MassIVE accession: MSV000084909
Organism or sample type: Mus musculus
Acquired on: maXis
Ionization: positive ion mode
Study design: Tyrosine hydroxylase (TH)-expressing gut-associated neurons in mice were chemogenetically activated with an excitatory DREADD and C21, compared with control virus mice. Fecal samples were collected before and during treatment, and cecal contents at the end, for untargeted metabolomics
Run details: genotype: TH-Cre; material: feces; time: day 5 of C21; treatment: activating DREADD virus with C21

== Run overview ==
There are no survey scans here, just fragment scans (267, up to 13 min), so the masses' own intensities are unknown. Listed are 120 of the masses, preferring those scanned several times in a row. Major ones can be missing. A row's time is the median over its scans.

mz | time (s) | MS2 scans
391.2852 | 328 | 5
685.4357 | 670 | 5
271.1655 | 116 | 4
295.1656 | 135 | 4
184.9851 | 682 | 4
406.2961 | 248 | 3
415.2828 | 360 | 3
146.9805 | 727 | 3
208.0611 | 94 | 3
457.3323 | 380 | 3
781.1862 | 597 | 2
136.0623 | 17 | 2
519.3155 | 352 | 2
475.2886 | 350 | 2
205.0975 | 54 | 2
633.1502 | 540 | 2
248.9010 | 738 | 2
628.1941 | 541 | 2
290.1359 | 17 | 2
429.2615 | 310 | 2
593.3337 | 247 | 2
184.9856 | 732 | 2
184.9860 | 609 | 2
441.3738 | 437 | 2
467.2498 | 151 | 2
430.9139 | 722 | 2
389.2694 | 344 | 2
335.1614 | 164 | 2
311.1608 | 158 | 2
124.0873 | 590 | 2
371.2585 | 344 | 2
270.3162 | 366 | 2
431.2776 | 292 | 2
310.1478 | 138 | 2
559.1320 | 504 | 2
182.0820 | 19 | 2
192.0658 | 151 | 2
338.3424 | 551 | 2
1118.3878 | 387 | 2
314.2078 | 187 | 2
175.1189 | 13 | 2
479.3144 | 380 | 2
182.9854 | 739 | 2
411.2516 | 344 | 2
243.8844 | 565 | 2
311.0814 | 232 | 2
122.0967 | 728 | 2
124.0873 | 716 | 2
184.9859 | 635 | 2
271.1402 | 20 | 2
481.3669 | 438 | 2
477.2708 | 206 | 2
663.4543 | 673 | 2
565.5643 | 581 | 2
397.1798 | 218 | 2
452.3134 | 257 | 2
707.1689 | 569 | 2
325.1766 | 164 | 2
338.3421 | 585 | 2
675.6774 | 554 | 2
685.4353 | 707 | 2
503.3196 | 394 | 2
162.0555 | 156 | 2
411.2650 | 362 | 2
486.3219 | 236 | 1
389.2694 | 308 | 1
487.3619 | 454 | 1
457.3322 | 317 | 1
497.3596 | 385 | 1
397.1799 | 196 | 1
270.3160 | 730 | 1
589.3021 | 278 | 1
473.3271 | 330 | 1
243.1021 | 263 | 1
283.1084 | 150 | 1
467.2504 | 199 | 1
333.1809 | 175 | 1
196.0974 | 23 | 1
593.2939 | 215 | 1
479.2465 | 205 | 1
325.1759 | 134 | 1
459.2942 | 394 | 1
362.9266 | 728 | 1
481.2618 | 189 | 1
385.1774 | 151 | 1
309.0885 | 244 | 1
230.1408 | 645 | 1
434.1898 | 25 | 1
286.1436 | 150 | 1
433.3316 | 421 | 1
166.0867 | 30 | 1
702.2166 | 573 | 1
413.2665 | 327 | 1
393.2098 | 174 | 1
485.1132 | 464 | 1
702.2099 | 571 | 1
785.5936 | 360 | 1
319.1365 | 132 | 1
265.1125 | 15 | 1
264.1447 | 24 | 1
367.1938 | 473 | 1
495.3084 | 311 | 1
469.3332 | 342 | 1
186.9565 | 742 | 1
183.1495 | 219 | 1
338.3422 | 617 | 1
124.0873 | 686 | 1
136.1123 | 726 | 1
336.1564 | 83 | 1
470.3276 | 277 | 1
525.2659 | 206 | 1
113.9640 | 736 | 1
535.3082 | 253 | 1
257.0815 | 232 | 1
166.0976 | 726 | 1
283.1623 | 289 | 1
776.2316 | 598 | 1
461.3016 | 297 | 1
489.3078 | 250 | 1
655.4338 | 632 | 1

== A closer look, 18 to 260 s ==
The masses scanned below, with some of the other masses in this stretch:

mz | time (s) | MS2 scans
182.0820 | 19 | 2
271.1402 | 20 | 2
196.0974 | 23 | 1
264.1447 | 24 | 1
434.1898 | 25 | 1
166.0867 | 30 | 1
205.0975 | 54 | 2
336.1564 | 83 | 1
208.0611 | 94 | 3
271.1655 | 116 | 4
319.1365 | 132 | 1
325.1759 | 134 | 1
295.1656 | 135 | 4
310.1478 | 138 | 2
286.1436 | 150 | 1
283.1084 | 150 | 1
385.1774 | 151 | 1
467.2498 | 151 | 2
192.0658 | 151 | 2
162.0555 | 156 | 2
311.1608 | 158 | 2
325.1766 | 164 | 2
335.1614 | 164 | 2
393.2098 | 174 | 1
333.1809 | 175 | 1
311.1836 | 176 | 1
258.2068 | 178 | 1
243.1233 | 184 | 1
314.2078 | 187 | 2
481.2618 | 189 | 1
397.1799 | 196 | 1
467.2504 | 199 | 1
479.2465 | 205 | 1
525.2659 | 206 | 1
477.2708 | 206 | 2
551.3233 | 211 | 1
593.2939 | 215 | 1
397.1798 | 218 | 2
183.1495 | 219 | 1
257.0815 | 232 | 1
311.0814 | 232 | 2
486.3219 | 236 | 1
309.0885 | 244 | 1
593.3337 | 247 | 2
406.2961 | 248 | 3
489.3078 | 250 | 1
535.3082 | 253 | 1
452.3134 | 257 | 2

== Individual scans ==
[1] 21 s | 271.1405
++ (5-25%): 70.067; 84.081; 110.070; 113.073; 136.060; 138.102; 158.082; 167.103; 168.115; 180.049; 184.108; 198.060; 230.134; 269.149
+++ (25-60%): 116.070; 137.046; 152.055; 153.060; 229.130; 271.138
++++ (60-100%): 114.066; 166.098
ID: Ion C11H19N4O4+, likely [M+H]+ of C11H18N4O4; structure open. (p = 0.91). Class: Carboxylic acids and derivatives.
Candidates for C11H18N4O4 [M+H]+, with the chance of each:
CC(=O)NC(CCCNc1nc(O)c(C)[nH]1)C(=O)O: 0.50
none of these: 0.50
Peak assignments:
m/z 84.081 C5H10N+
m/z 114.066 C4H8N3O+
m/z 116.070 C5H10NO2+
m/z 136.060 C4H10NO4+
m/z 137.046 C5H5N4O+
m/z 158.082 C7H12NO3+
m/z 166.098 C8H12N3O+
m/z 184.108 C8H14N3O2+
m/z 229.130 C9H17N4O3+
m/z 271.138 precursor

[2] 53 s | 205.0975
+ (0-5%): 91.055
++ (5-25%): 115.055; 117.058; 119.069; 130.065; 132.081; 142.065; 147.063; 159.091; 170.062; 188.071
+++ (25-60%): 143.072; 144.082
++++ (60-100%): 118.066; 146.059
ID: [M+H]+ of Tryptophan (C11H12N2O2); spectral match. NC(Cc1c[nH]c2ccccc12)C(=O)O. Compound class: Organoheterocyclic compounds > Indoles and derivatives.
Peak assignments:
m/z 91.055 C7H7+
m/z 115.055 C9H7+
m/z 118.066 C8H8N+ from *c1c[nH]c2ccccc12
m/z 130.065 C9H8N+ indolylmethyl (quinolinium)
m/z 132.081 C9H10N+ from *Cc1c[nH]c2ccccc12
m/z 142.065 C10H8N+
m/z 144.082 C10H10N+
m/z 146.059 C9H8NO+
m/z 159.091 C10H11N2+ tryptophan immonium
m/z 188.071 C11H10NO2+

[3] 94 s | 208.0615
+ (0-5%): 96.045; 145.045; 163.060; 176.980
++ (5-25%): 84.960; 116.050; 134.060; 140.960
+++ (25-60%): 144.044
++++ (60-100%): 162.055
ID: Ion C10H10NO4+, likely [M+H]+ of C10H9NO4; structure open. (p = 0.98).
Candidates for C10H9NO4 [M+H]+, with the chance of each:
2-(7-hydroxy-2-oxo-1,3-dihydroindol-3-yl)acetic acid, O=C(O)CC1C(=O)Nc2c(O)cccc21: 0.14
2-(6-hydroxy-2-oxo-1,3-dihydroindol-3-yl)acetic acid, O=C(O)CC1C(=O)Nc2cc(O)ccc21: 0.05
2-(5-hydroxy-2-oxo-1,3-dihydroindol-3-yl)acetic acid, O=C(O)CC1C(=O)Nc2ccc(O)cc21 (in silico): 0.03
none of these: 0.78
Peak assignments:
m/z 96.045 C5H6NO+
m/z 116.050 C8H6N+
m/z 134.060 C8H8NO+
m/z 144.044 C9H6NO+
m/z 162.055 C9H8NO2+

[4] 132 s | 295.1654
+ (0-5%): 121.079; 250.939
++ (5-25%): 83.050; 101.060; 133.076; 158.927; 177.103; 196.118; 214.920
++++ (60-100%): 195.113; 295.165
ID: The ion is C15H23N2O4+. (p = 1.00).
Peak assignments:
m/z 83.050 C5H7O+
m/z 101.060 C5H9O2+
m/z 133.076 C8H9N2+
m/z 177.103 C10H13N2O+
m/z 195.113 C10H15N2O2+
m/z 295.165 precursor

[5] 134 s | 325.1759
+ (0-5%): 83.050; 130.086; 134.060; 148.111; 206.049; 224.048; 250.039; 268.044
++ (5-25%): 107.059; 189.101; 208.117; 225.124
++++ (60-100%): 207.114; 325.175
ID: Candidate ion formulas, none certain: C16H25N2O5+, score 0.28.

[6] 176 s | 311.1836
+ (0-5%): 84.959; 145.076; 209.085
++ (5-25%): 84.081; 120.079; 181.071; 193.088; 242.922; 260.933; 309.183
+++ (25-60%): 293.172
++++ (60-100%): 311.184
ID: Neutral losses: H2O to 293.172. By mass alone: 145.076 C9H9N2+, 84.081 C5H10N+.

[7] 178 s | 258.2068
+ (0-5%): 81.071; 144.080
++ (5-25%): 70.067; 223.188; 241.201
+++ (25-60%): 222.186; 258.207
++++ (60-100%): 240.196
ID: Ion formula probably C14H28NO3+. The call may need more than this one scan. (p = 0.67).
Peak assignments:
m/z 81.071 C6H9+
m/z 222.186 C14H24NO+
m/z 240.196 C14H26NO2+
m/z 258.207 precursor

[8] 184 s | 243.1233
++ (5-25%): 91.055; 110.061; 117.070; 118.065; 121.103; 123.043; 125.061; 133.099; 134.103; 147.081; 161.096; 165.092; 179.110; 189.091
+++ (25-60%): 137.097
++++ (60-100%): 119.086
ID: Ion C12H19O5+, likely [M+H]+ of C12H18O5; structure open. (p = 0.85).
Peak assignments:
m/z 91.055 C7H7+
m/z 117.070 C9H9+
m/z 119.086 C9H11+
m/z 123.043 C7H7O2+
m/z 125.061 C7H9O2+
m/z 137.097 C9H13O+
m/z 147.081 C10H11O+
m/z 161.096 C11H13O+
m/z 165.092 C10H13O2+
m/z 189.091 C12H13O2+

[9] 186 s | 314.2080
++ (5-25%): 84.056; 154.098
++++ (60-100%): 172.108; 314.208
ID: Tentatively CC(C)=CCCC(C(=O)O)C1CN(CC(O)CCO)C(=N)N1 (C15H27N3O4, [M+H]+). (p = 0.54).
Candidates for C15H27N3O4 [M+H]+, with the chance of each:
CC(C)=CCCC(C(=O)O)C1CN(CC(O)CCO)C(=N)N1: 0.54
none of these: 0.46
Peak assignments:
m/z 84.056 C3H6N3+
m/z 154.098 C7H12N3O+
m/z 172.108 C7H14N3O2+
m/z 314.208 precursor

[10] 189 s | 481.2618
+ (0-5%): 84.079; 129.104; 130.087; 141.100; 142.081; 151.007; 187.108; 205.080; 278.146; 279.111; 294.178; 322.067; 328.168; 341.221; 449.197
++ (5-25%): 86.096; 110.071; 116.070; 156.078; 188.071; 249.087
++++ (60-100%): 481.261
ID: By mass alone: 130.087 C6H12NO2+, 110.071 C5H8N3+, 86.096 C5H12N+.

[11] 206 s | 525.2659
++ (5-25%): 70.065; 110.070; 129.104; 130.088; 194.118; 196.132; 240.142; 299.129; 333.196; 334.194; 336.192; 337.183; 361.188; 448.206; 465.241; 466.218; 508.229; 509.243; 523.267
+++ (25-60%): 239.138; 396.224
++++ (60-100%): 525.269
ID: Neutral losses: C5H7NO3 to 396.224. By mass alone: 70.065 C4H8N+.

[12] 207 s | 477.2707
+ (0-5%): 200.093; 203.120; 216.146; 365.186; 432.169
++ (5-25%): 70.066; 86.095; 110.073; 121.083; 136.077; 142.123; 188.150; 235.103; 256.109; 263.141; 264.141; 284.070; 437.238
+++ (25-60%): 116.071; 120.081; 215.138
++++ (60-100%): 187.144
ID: Ion C24H37N4O6+, likely [M+H]+ of C24H36N4O6; structure open. (p = 0.94). Class: Polypeptides.
Candidates for C24H36N4O6 [M+H]+, with the chance of each:
CCC(C)C(NC(=O)C(N)C(C)O)C(=O)NC(Cc1ccccc1)C(=O)N1CCCC1C(=O)O (in silico): 0.13
CC(C)CC(NC(=O)C(N)C(C)O)C(=O)NC(Cc1ccccc1)C(=O)N1CCCC1C(=O)O (in silico): 0.08
none of these: 0.79
Peak assignments:
m/z 70.066 C4H8N+
m/z 116.071 C5H10NO2+
m/z 120.081 C8H10N+
m/z 142.123 C8H16NO+
m/z 187.144 C9H19N2O2+
m/z 256.109 C14H14N3O2+
m/z 365.186 C22H25N2O3+

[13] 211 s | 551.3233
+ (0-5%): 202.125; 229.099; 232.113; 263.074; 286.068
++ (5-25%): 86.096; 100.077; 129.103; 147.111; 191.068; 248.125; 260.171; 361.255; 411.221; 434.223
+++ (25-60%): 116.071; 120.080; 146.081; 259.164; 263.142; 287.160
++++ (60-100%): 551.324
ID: Ion formula probably C31H43N4O5+. This scan alone may not settle the call. (p = 0.80).
Peak assignments:
m/z 86.096 C5H12N+
m/z 100.077 C5H10NO+
m/z 116.071 C5H10NO2+
m/z 120.080 C8H10N+
m/z 129.103 C6H13N2O+
m/z 146.081 C6H12NO3+
m/z 232.113 C17H14N+
m/z 248.125 C9H18N3O5+
m/z 263.142 C17H17N3+•
m/z 287.160 C13H23N2O5+
m/z 434.223 C29H28N3O+
m/z 551.324 precursor

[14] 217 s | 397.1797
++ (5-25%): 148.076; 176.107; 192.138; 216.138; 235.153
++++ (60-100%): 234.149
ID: Ion formula probably C19H29N2O5S+. (p = 0.56).
Peak assignments:
m/z 148.076 C9H10NO+
m/z 176.107 C11H14NO+
m/z 192.138 C12H18NO+
m/z 216.138 C14H18NO+
m/z 234.149 C14H20NO2+

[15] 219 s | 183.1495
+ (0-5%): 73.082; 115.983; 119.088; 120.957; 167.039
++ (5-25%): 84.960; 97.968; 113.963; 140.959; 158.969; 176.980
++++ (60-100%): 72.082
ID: Ion formula probably C10H19N2O+. (p = 0.84).
Peak assignments:
m/z 72.082 C4H10N+

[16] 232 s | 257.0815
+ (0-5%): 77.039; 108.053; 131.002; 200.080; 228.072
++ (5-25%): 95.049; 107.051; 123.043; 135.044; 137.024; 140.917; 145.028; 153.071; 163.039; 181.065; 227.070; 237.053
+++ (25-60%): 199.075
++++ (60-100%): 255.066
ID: [M+H]+ of C15H12O4, probably Dihydrodaidzein, O=C1c2ccc(O)cc2OCC1c1ccc(O)cc1.

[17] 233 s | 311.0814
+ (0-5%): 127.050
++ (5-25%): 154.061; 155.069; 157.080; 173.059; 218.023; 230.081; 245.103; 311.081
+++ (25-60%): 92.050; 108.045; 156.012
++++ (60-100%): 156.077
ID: [M+H]+ of C12H14N4O4S, probably Sulfadimethoxine, COc1cc(NS(=O)(=O)c2ccc(N)cc2)nc(OC)n1. (p = 0.79).
Candidates for C12H14N4O4S [M+H]+, with the chance of each:
Sulfadimethoxine, COc1cc(NS(=O)(=O)c2ccc(N)cc2)nc(OC)n1: 0.79
sulphamoprine, COc1cc(OC)nc(NS(=O)(=O)c2ccc(N)cc2)n1: 0.09
Sulfadoxine, COc1ncnc(NS(=O)(=O)c2ccc(N)cc2)c1OC: 0.05
none of these: 0.07
Peak assignments:
m/z 92.050 C6H6N+ from *c1ccc(N)cc1
m/z 108.045 C6H6NO+
m/z 127.050 C5H7N2O2+
m/z 154.061 C6H8N3O2+ from *Nc1cc(OC)nc(OC)n1
m/z 156.012 C6H6NO2S+ from *S(=O)(=O)c1ccc(N)cc1
m/z 156.077 C6H10N3O2+ from *Nc1cc(OC)nc(OC)n1
m/z 218.023 C6H8N3O4S+ from *S(=O)(=O)Nc1cc(OC)nc(OC)n1
m/z 245.103 C12H13N4O2+
m/z 311.081 precursor

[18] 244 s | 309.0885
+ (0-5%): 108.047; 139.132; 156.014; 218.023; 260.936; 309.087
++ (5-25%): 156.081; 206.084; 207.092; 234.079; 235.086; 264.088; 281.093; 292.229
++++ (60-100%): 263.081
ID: [M+H]+ of C17H12N2O4, probably Flazin, O=C(O)c1cc2c([nH]c3ccccc32)c(-c2ccc(CO)o2)n1. (p = 0.80). Class: Harmala alkaloids.
Candidates for C17H12N2O4 [M+H]+, with the chance of each:
Flazin, O=C(O)c1cc2c([nH]c3ccccc32)c(-c2ccc(CO)o2)n1: 0.80
none of these: 0.20
Peak assignments:
m/z 156.081 C11H10N+
m/z 206.084 C14H10N2+•
m/z 207.092 C14H11N2+
m/z 263.081 C16H11N2O2+
m/z 281.093 C16H13N2O3+
m/z 309.087 precursor

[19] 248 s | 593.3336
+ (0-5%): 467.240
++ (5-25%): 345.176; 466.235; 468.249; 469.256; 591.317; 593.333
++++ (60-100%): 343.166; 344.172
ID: Ion C33H45N4O6+, likely [M+H]+ of C33H44N4O6; structure open. (p = 0.88). Class: Tetrapyrroles and derivatives.
Candidates for C33H44N4O6 [M+H]+, with the chance of each:
CCC1=C(C)C(=O)NC1CC1=NC(=Cc2[nH]c(CC3NC(=O)C(CC)C3C)c(C)c2CCC(=O)O)C(CCC(=O)O)=C1C (in silico): 0.12
CCC=C(C)C(Cc1[nH]c(C=C2N=C(CC3NC(=O)C(C)=C3CC)C(C)=C2CCC(=O)O)c(CCC(=O)O)c1C)NC=O: 0.04
none of these: 0.84
Peak assignments:
m/z 343.166 C19H23N2O4+
m/z 466.235 C26H32N3O5+
m/z 468.249 C26H34N3O5+
m/z 593.333 precursor

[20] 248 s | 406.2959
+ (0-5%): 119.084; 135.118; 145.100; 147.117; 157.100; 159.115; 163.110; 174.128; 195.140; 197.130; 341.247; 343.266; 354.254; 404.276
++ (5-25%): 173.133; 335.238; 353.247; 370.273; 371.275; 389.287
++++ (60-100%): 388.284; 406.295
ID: Ion C24H40NO4+, likely [M+H]+ of C24H39NO4; structure open.

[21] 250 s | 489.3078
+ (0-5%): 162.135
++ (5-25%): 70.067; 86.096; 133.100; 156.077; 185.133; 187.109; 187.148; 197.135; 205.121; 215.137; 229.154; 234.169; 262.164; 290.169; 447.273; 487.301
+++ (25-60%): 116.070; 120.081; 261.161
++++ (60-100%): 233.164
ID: Ion C26H41N4O5+, likely [M+H]+ of C26H40N4O5; structure open. (p = 0.97). Class: Polypeptides.
Peak assignments:
m/z 86.096 C5H12N+
m/z 120.081 C8H10N+
m/z 156.077 C6H10N3O2+
m/z 185.133 C14H17+
m/z 187.148 C14H19+
m/z 229.154 C11H21N2O3+
m/z 261.161 C15H21N2O2+

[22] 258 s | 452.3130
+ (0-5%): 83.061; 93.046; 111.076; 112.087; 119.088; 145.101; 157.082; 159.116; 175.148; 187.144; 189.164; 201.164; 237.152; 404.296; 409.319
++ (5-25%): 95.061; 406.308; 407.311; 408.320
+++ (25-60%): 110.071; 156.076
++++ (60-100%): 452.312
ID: Ion C24H42N3O5+, likely [M+H]+ of C24H41N3O5; structure open. (p = 0.94). Class: Carboxylic acids and derivatives.
Candidates for C24H41N3O5 [M+H]+, with the chance of each:
O=C(O)CCCCCCCCCCCCCCCCC(=O)NC(Cc1cnc[nH]1)C(=O)O (in silico): 0.12
O=C(CCCCCCCC1OC1CCCCCCCCO)NC(Cc1cnc[nH]1)C(=O)O (in silico): 0.04
none of these: 0.84
Peak assignments:
m/z 83.061 C4H7N2+
m/z 95.061 C5H7N2+
m/z 110.071 C5H8N3+
m/z 112.087 C5H10N3+
m/z 145.101 C11H13+
m/z 156.076 C6H10N3O2+
m/z 159.116 C12H15+
m/z 175.148 C13H19+
m/z 187.144 C9H19N2O2+
m/z 189.164 C14H21+
m/z 201.164 C15H21+
m/z 406.308 C23H40N3O3+
m/z 452.312 precursor

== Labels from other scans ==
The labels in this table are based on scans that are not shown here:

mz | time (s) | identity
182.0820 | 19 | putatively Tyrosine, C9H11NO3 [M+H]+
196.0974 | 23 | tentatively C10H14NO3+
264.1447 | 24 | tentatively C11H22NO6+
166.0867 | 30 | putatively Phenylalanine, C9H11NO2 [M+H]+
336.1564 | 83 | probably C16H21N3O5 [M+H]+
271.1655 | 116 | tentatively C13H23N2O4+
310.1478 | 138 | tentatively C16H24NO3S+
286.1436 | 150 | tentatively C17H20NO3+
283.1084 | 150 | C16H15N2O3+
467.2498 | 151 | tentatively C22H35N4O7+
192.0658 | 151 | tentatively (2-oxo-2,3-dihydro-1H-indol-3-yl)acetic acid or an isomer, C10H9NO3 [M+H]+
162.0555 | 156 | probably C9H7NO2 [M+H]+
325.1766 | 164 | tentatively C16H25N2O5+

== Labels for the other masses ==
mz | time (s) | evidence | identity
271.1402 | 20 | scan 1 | probably C11H18N4O4 [M+H]+
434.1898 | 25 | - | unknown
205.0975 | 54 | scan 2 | putatively Tryptophan, C11H12N2O2 [M+H]+
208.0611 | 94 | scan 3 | probably C10H9NO4 [M+H]+
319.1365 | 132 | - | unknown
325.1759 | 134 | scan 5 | unknown
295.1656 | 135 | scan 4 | C15H23N2O4+
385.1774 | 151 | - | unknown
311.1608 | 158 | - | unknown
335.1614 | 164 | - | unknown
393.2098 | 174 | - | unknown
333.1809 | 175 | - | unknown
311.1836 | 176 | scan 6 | unknown
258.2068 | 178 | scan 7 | tentatively C14H28NO3+
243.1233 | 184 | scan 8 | probably C12H18O5 [M+H]+
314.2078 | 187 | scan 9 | tentatively CC(C)=CCCC(C(=O)O)C1CN(CC(O)CCO)C(=N)N1, C15H27N3O4 [M+H]+
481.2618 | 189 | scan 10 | unknown
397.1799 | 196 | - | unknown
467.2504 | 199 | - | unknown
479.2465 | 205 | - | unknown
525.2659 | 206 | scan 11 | unknown
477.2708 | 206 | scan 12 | probably C24H36N4O6 [M+H]+
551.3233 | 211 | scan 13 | tentatively C31H43N4O5+
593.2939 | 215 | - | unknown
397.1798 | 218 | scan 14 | tentatively C19H29N2O5S+
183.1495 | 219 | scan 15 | tentatively C10H19N2O+
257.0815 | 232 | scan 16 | likely Dihydrodaidzein, C15H12O4 [M+H]+
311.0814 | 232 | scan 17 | likely Sulfadimethoxine, C12H14N4O4S [M+H]+, often an added standard
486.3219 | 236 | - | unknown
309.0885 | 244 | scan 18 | likely Flazin, C17H12N2O4 [M+H]+
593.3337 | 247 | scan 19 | probably C33H44N4O6 [M+H]+
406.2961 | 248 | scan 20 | probably C24H39NO4 [M+H]+
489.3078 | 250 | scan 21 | probably C26H40N4O5 [M+H]+
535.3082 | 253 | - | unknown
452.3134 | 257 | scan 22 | probably C24H41N3O5 [M+H]+